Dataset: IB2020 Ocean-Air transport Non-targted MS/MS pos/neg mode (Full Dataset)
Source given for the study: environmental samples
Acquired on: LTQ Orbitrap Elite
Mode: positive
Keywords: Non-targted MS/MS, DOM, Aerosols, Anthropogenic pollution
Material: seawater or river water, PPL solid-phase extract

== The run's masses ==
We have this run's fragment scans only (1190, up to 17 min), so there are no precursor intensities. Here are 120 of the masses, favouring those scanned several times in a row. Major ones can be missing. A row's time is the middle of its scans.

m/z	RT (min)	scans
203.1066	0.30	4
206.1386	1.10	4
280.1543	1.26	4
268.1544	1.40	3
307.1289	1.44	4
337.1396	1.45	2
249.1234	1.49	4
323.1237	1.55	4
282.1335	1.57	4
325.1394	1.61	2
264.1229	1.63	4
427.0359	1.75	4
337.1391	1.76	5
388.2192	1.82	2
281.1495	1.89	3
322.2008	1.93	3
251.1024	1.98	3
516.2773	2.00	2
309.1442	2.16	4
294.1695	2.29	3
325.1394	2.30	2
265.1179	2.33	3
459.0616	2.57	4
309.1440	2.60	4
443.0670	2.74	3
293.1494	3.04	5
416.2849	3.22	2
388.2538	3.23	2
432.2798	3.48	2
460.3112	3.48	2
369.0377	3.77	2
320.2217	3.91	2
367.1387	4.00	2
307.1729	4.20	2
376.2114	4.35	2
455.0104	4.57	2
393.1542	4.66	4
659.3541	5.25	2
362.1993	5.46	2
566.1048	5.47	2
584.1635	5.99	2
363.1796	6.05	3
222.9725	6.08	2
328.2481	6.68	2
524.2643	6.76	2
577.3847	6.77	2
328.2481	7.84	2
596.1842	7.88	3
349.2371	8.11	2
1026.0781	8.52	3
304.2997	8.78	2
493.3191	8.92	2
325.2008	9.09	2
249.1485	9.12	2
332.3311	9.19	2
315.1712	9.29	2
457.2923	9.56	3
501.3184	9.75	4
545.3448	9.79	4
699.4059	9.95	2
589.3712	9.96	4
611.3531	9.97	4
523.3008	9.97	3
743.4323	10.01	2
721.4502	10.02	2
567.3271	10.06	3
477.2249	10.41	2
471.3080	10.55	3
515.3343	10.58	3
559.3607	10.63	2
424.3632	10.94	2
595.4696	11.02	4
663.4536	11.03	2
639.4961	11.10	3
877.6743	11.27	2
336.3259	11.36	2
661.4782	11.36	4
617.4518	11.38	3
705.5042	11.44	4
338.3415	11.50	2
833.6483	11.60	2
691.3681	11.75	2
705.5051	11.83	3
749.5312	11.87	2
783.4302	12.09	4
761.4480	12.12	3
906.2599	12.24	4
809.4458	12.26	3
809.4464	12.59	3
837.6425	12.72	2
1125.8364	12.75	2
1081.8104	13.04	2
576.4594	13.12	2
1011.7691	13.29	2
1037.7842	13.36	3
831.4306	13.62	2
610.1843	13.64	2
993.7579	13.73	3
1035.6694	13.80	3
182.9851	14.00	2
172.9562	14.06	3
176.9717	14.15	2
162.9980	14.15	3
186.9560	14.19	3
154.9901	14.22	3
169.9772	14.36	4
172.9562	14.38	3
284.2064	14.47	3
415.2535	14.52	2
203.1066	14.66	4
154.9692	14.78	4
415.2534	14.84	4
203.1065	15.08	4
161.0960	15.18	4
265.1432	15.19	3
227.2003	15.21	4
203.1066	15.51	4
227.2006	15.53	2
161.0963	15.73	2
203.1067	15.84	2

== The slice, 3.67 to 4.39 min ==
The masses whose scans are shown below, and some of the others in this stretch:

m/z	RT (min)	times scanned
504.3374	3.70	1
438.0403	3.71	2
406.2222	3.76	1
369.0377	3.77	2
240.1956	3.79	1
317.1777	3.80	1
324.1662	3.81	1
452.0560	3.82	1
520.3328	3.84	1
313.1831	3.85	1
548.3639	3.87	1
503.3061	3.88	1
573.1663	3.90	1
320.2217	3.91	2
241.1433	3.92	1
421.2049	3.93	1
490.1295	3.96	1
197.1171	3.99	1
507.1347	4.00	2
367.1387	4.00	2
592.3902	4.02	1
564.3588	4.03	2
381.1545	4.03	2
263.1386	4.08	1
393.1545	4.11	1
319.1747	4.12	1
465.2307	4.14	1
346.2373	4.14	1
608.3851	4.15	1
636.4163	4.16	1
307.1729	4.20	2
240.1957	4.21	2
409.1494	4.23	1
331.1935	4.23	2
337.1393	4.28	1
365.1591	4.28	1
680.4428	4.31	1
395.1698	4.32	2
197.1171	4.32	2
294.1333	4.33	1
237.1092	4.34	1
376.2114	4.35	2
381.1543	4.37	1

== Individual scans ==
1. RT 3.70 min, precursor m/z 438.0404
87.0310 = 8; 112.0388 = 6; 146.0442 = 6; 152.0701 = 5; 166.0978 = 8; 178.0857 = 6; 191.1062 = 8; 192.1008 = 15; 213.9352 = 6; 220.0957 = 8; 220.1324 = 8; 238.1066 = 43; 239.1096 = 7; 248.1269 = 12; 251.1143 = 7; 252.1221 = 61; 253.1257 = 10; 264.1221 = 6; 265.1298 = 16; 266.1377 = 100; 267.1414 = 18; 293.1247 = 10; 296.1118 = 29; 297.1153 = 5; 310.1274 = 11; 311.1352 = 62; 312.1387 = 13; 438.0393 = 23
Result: Low-mass fragments fit 152.0701 C8H10NO2+, 146.0442 C5H8NO4+, 112.0388 C5H6NO2+. No confident formula. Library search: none.

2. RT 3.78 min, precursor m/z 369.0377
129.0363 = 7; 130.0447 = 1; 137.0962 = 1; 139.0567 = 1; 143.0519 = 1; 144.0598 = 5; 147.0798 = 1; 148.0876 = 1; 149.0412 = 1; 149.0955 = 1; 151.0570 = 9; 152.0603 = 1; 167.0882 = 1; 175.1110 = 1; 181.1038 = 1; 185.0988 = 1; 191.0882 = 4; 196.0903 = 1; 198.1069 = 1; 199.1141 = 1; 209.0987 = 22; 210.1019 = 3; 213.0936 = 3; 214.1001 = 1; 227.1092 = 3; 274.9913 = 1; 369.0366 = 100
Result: Tentative formulas, best first: C16H18O4PS2+, score 0.39; C17H18ClO3S2+, score 0.09. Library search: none.

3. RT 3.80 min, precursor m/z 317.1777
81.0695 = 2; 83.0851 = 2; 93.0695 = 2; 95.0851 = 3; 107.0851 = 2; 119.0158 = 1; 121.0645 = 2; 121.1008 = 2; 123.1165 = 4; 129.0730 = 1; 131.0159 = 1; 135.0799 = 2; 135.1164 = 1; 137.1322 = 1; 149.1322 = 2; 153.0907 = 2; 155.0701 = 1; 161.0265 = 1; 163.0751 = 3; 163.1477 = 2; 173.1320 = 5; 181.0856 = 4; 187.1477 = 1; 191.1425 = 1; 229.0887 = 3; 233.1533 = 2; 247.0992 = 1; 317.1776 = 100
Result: Best ion formula, uncertain: C16H29O4S+. This ion alone may not settle the call. Estimated probability 0.68.
Peak assignments: 317.1776 C16H29O4S+ (precursor); 247.0992 C11H19O4S+; 233.1533 C15H21O2+; 229.0887 C11H17O3S+; 191.1425 C13H19O+; 187.1477 C14H19+; 181.0856 C10H13O3+; 173.1320 C13H17+; 163.1477 C12H19+; 163.0751 C10H11O2+; 161.0265 C6H9O3S+; 155.0701 C8H11O3+; 153.0907 C9H13O2+; 149.1322 C11H17+; 137.1322 C10H17+; 135.1164 C10H15+; 135.0799 C9H11O+; 131.0159 C5H7O2S+; 129.0730 C7H13S+; 123.1165 C9H15+; 121.1008 C9H13+; 121.0645 C8H9O+; 119.0158 C4H7O2S+; 107.0851 C8H11+; 95.0851 C7H11+; 93.0695 C7H9+; 83.0851 C6H11+; 81.0695 C6H9+

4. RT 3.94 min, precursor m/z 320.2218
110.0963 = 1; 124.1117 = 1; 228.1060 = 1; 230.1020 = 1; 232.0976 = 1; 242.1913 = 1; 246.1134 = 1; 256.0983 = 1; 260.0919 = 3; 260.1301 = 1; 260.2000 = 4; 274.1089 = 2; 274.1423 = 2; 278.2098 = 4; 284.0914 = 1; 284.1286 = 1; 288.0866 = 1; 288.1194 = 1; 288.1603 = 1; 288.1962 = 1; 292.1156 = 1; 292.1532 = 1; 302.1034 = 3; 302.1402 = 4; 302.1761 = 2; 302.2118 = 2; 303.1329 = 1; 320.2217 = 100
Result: Ion C19H30NO3+, likely [M+H]+ of C19H29NO3; structure open.

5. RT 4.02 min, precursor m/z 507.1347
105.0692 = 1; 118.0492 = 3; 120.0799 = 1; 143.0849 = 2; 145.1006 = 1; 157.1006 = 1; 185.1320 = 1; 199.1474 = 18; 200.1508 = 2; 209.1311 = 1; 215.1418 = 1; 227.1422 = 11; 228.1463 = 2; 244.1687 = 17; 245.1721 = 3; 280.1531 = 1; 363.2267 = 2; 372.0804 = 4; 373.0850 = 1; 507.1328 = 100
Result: Low-mass fragments fit 157.1006 C12H13+, 143.0849 C11H11+, 118.0492 C4H8NO3+. No confident formula. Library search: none.

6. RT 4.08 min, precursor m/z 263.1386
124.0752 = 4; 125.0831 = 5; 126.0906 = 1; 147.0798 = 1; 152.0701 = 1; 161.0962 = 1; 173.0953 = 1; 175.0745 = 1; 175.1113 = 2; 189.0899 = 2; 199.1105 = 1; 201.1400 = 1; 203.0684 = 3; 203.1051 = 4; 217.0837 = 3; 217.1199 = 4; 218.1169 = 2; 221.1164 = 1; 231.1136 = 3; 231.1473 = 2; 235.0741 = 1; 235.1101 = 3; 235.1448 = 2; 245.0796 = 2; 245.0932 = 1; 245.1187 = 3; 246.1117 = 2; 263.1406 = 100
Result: Mass differences fit NH3 to 246.1117, CH3NO to 218.1169. Low-mass fragments fit 152.0701 C8H10NO2+, 126.0906 C7H12NO+, 124.0752 C7H10NO+. No confident formula. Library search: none.

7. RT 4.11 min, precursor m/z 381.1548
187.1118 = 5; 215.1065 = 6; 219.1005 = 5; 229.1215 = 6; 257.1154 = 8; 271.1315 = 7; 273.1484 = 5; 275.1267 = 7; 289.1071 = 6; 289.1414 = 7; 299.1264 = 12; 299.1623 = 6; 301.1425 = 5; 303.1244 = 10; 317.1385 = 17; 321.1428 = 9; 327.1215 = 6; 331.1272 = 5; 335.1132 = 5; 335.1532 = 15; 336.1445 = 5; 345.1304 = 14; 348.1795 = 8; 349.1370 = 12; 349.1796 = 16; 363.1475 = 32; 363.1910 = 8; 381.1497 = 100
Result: Mass differences fit 3 H2O to 327.1215, CH2O2 + H2O to 317.1385, C6H10O5 to 219.1005. No confident formula. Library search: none.

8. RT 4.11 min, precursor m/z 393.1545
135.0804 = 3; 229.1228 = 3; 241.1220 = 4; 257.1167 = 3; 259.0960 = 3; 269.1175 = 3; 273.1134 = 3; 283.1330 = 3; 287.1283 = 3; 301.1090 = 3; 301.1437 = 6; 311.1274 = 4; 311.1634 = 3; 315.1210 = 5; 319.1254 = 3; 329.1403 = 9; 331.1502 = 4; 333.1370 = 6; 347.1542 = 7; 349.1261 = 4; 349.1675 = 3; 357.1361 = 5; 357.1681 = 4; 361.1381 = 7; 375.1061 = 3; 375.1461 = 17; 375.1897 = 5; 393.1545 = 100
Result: Best ion formula, uncertain: C20H25O8+. This ion alone may not settle the call.

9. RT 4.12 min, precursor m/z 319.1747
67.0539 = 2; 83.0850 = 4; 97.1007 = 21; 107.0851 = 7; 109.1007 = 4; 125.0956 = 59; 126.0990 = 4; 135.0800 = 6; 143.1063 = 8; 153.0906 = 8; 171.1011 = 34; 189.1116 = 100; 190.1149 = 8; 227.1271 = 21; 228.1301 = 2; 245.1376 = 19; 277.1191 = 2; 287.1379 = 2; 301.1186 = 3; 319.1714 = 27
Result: Ion C15H27O7+, likely [M+H]+ of C15H26O7; structure open. Estimated probability 0.97.
Peak assignments: 319.1714 C15H27O7+ (precursor); 245.1376 C12H21O5+; 227.1271 C12H19O4+; 189.1116 C9H17O4+; 171.1011 C9H15O3+; 153.0906 C9H13O2+; 143.1063 C8H15O2+; 135.0800 C9H11O+; 125.0956 C8H13O+; 107.0851 C8H11+; 97.1007 C7H13+

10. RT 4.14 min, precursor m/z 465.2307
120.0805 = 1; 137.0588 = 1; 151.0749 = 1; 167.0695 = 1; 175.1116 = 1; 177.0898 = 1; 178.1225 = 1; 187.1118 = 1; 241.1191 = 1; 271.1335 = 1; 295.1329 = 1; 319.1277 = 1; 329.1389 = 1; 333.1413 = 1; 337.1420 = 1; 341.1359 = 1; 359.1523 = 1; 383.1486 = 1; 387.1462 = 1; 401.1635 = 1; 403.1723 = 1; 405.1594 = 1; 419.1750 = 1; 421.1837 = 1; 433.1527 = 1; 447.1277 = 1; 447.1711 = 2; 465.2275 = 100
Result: Low-mass fragments fit 151.0749 C9H11O2+, 120.0805 C8H10N+. Possible markers: 120.0805 (phenylalanine immonium). No confident formula. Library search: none.

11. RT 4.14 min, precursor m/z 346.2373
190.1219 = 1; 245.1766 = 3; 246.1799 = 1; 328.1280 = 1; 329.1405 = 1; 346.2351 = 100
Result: Best ion formula, uncertain: C21H32NO3+. Estimated probability 0.68.
Peak assignments: 346.2351 C21H32NO3+ (precursor); 245.1766 C16H23NO+•; 190.1219 C12H16NO+

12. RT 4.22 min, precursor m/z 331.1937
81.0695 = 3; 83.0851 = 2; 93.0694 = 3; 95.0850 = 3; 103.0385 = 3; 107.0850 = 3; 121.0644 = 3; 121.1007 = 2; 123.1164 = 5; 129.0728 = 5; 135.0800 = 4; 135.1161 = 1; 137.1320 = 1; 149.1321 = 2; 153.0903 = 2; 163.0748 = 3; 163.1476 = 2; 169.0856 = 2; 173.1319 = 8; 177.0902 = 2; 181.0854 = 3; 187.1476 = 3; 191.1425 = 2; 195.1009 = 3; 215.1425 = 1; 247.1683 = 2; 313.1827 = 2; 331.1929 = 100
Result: Mass differences fit H2O to 313.1827. Tentative formulas, best first: C17H31O4S+, score 0.82. The first would be C17H30O4S as [M+H]+. If C17H31O4S+: assigned ions: 313.1827 C17H29O3S+, 247.1683 C16H23O2+, 215.1425 C15H19O+, 195.1009 C11H15O3+, 191.1425 C13H19O+, 187.1476 C14H19+, 181.0854 C10H13O3+, 177.0902 C11H13O2+, 173.1319 C13H17+, 169.0856 C9H13O3+, 163.1476 C12H19+, 163.0748 C10H11O2+, 153.0903 C9H13O2+, 149.1321 C11H17+, 137.1320 C10H17+, 135.1161 C10H15+, 135.0800 C9H11O+, 129.0728 C7H13S+, 123.1164 C9H15+, 121.1007 C9H13+, 121.0644 C8H9O+, 107.0850 C8H11+, 103.0385 C4H7O3+, 95.0850 C7H11+, 93.0694 C7H9+, 83.0851 C6H11+, 81.0695 C6H9+. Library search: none.

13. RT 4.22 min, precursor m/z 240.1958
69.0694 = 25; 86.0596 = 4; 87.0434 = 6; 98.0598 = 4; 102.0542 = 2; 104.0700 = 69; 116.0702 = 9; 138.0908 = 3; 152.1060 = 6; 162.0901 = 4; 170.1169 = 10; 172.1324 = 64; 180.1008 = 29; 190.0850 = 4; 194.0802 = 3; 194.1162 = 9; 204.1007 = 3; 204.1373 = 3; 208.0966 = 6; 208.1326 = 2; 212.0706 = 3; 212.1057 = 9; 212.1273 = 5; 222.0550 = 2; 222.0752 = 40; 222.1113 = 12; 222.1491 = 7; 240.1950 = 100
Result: Ion C14H26NO2+, likely [M+H]+ of C14H25NO2; structure open. Estimated probability 0.81.
Possible structures for C14H25NO2 [M+H]+ (probability): 0.11 CC(C)=CCN(CC=C(C)C)CCCC(=O)O (in silico); 0.89 none of these
Peak assignments: 240.1950 C14H26NO2+ (precursor); 172.1324 C9H18NO2+; 170.1169 C9H16NO2+; 152.1060 C9H14NO+; 116.0702 C5H10NO2+; 104.0700 C4H10NO2+; 98.0598 C5H8NO+; 87.0434 C4H7O2+; 86.0596 C4H8NO+; 69.0694 C5H9+

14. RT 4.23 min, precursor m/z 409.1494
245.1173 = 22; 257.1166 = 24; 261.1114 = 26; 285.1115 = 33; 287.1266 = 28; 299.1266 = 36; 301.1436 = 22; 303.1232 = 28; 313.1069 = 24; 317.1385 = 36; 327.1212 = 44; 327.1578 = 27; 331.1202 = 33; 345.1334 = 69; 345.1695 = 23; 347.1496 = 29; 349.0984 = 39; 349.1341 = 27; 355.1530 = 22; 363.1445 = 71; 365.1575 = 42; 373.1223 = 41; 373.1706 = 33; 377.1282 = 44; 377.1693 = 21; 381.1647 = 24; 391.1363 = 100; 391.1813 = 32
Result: Mass differences fit H2O to 391.1363, HCl to 373.1706, CO2 to 365.1575. No confident formula. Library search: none.

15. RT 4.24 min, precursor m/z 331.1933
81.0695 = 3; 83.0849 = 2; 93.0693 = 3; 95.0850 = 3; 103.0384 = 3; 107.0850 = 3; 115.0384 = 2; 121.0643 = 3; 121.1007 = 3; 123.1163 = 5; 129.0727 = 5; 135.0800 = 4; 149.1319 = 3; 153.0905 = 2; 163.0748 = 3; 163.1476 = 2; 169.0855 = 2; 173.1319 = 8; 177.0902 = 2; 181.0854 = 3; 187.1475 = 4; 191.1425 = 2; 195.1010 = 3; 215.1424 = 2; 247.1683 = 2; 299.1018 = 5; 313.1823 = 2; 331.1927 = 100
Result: Mass differences fit H2O to 313.1823. Low-mass fragments fit 173.1319 C13H17+, 169.0855 C9H13O3+, 163.1476 C12H19+, 153.0905 C9H13O2+, 149.1319 C11H17+, 123.1163 C9H15+, 121.1007 C9H13+, 121.0643 C8H9O+, 115.0384 C5H7O3+, 107.0850 C8H11+, 103.0384 C4H7O3+, 95.0850 C7H11+, 93.0693 C7H9+, 83.0849 C6H11+, 81.0695 C6H9+. No confident formula. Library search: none.

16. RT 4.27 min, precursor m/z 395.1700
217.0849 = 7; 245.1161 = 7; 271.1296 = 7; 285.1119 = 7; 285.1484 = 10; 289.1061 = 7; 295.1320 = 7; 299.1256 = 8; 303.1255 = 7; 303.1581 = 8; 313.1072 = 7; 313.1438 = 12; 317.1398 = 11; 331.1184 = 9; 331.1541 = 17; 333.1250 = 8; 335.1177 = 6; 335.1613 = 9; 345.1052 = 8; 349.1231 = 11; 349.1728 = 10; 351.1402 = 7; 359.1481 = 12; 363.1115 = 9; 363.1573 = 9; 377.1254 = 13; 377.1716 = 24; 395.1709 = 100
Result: Mass differences fit 2 H2O to 359.1481. No confident formula. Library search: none.

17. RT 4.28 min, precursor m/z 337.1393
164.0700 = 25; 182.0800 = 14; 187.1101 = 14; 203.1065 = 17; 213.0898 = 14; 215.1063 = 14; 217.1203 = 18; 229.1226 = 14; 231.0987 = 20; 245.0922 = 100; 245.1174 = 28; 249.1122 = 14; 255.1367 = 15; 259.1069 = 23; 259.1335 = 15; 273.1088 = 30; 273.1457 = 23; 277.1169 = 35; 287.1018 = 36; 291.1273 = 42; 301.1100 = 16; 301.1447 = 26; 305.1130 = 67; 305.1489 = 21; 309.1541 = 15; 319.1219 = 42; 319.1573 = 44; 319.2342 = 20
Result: Ion formula C16H21N2O6+; adduct and structure open. This scan alone may not settle the call.

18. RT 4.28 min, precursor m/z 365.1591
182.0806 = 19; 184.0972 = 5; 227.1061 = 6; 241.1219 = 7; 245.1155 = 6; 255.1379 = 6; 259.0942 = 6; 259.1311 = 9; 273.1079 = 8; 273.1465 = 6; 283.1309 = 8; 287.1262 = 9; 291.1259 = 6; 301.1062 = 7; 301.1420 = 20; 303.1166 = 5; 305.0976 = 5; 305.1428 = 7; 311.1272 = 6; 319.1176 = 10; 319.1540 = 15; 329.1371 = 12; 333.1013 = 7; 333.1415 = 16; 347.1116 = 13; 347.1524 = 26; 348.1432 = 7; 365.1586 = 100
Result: Ion formula C19H25O7+; adduct and structure open. This scan alone may not settle the call.

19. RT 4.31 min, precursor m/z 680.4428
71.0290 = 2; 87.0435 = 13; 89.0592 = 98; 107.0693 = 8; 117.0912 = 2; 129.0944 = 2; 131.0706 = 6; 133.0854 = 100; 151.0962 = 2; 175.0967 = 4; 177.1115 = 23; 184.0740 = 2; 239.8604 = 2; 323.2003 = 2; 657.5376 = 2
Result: Ion C30H66NO15+, likely [M+NH4]+ of C30H62O15; structure open. Estimated probability 0.87. Likely class: Organooxygen compounds.
Possible structures for C30H62O15 [M+NH4]+ (probability): 0.43 CCOCCOCCOCCOCCOCCOCCOCCOCCOCCOCCOCCOCCOCCOCCO; 0.17 OCCOCCOCCOCCOCCOCCOCCCCOCCOCCOCCOCCOCCOCCOCCO; 0.40 none of these
Peak assignments: 177.1115 C8H17O4+; 133.0854 C6H13O3+; 131.0706 C6H11O3+; 107.0693 C4H11O3+; 89.0592 C4H9O2+; 87.0435 C4H7O2+

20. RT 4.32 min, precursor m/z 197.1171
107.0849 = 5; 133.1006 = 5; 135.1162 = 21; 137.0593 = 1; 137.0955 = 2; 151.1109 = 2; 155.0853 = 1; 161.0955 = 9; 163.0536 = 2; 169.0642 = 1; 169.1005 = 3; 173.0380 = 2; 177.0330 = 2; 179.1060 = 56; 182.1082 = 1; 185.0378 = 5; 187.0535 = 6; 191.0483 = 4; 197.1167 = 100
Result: [M+H]+ of C11H16O3; a weak lead is Loliolide, CC1(C)CC(O)CC2(C)OC(=O)C=C12 or something close to it. Estimated probability 0.54.
Possible structures for C11H16O3 [M+H]+ (probability): 0.41 Loliolide, CC1(C)CC(O)CC2(C)OC(=O)C=C12; 0.59 none of these
Peak assignments: 197.1167 C11H17O3+ (precursor); 179.1060 C11H15O2+; 161.0955 C11H13O+; 151.1109 C10H15O+; 137.0955 C9H13O+; 135.1162 C10H15+; 133.1006 C10H13+; 107.0849 C8H11+

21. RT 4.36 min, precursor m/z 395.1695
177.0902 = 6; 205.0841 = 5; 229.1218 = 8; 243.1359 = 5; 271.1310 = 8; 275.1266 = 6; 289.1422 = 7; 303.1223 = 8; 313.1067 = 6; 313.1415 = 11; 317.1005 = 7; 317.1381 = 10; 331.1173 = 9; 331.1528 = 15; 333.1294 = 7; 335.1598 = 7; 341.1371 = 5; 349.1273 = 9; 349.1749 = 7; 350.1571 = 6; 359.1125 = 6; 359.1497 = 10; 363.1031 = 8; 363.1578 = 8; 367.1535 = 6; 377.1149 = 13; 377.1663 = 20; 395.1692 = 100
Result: Ion C20H27O8+, likely [M+H]+ of C20H26O8; structure open. Estimated probability 0.93.
Peak assignments: 395.1692 C20H27O8+ (precursor); 349.1273 C18H21O7+; 341.1371 C20H21O5+; 331.1528 C19H23O5+; 317.1005 C17H17O6+; 313.1415 C19H21O4+; 303.1223 C17H19O5+; 289.1422 C17H21O4+; 275.1266 C16H19O4+; 271.1310 C17H19O3+; 243.1359 C16H19O2+; 229.1218 C15H17O2+; 205.0841 C12H13O3+; 177.0902 C11H13O2+

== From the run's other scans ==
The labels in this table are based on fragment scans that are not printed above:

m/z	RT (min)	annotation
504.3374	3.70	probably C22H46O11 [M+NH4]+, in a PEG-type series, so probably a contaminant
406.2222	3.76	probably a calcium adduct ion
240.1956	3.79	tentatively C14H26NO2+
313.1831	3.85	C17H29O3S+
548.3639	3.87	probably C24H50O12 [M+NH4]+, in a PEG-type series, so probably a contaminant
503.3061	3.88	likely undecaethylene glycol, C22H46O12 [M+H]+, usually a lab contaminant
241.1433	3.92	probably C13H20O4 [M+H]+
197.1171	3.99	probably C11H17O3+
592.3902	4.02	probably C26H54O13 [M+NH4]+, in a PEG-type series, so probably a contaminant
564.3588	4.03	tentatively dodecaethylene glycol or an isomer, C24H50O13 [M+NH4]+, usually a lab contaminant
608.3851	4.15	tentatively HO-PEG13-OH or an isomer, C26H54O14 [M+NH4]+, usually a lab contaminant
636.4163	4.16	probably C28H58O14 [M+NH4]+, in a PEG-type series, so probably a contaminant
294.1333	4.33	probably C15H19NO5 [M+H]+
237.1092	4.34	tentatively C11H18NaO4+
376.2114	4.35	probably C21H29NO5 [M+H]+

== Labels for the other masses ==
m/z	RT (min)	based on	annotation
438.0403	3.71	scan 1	not assigned
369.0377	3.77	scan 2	not assigned
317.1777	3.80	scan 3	tentatively C16H29O4S+
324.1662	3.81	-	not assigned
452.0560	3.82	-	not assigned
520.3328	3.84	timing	probably [M+NH4]+ of the molecule that gives 503.3061 (likely undecaethylene glycol), usually a lab contaminant
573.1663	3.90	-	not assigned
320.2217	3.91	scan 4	probably C19H29NO3 [M+H]+
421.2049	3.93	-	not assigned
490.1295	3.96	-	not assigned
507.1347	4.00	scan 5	not assigned
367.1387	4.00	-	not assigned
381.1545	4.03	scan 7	not assigned
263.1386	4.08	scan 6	not assigned
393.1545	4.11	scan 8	tentatively C20H25O8+
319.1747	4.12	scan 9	probably C15H26O7 [M+H]+
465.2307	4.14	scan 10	not assigned
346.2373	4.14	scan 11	tentatively C21H32NO3+
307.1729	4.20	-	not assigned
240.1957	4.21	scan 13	probably C14H25NO2 [M+H]+
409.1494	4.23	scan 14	not assigned
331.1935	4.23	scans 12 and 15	not assigned
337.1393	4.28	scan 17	probably C16H21N2O6+
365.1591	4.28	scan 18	probably C19H25O7+
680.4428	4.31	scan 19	probably C30H62O15 [M+NH4]+, in a PEG-type series, so probably a contaminant
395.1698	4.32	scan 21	probably C20H26O8 [M+H]+
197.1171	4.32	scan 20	tentatively Loliolide or an isomer, C11H16O3 [M+H]+
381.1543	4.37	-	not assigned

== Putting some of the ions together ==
- At 3.88 min, 2 masses probably come from one molecule, likely undecaethylene glycol (C22H46O12), usually a lab contaminant: 503.3061 [M+H]+ and 520.3328 [M+NH4]+.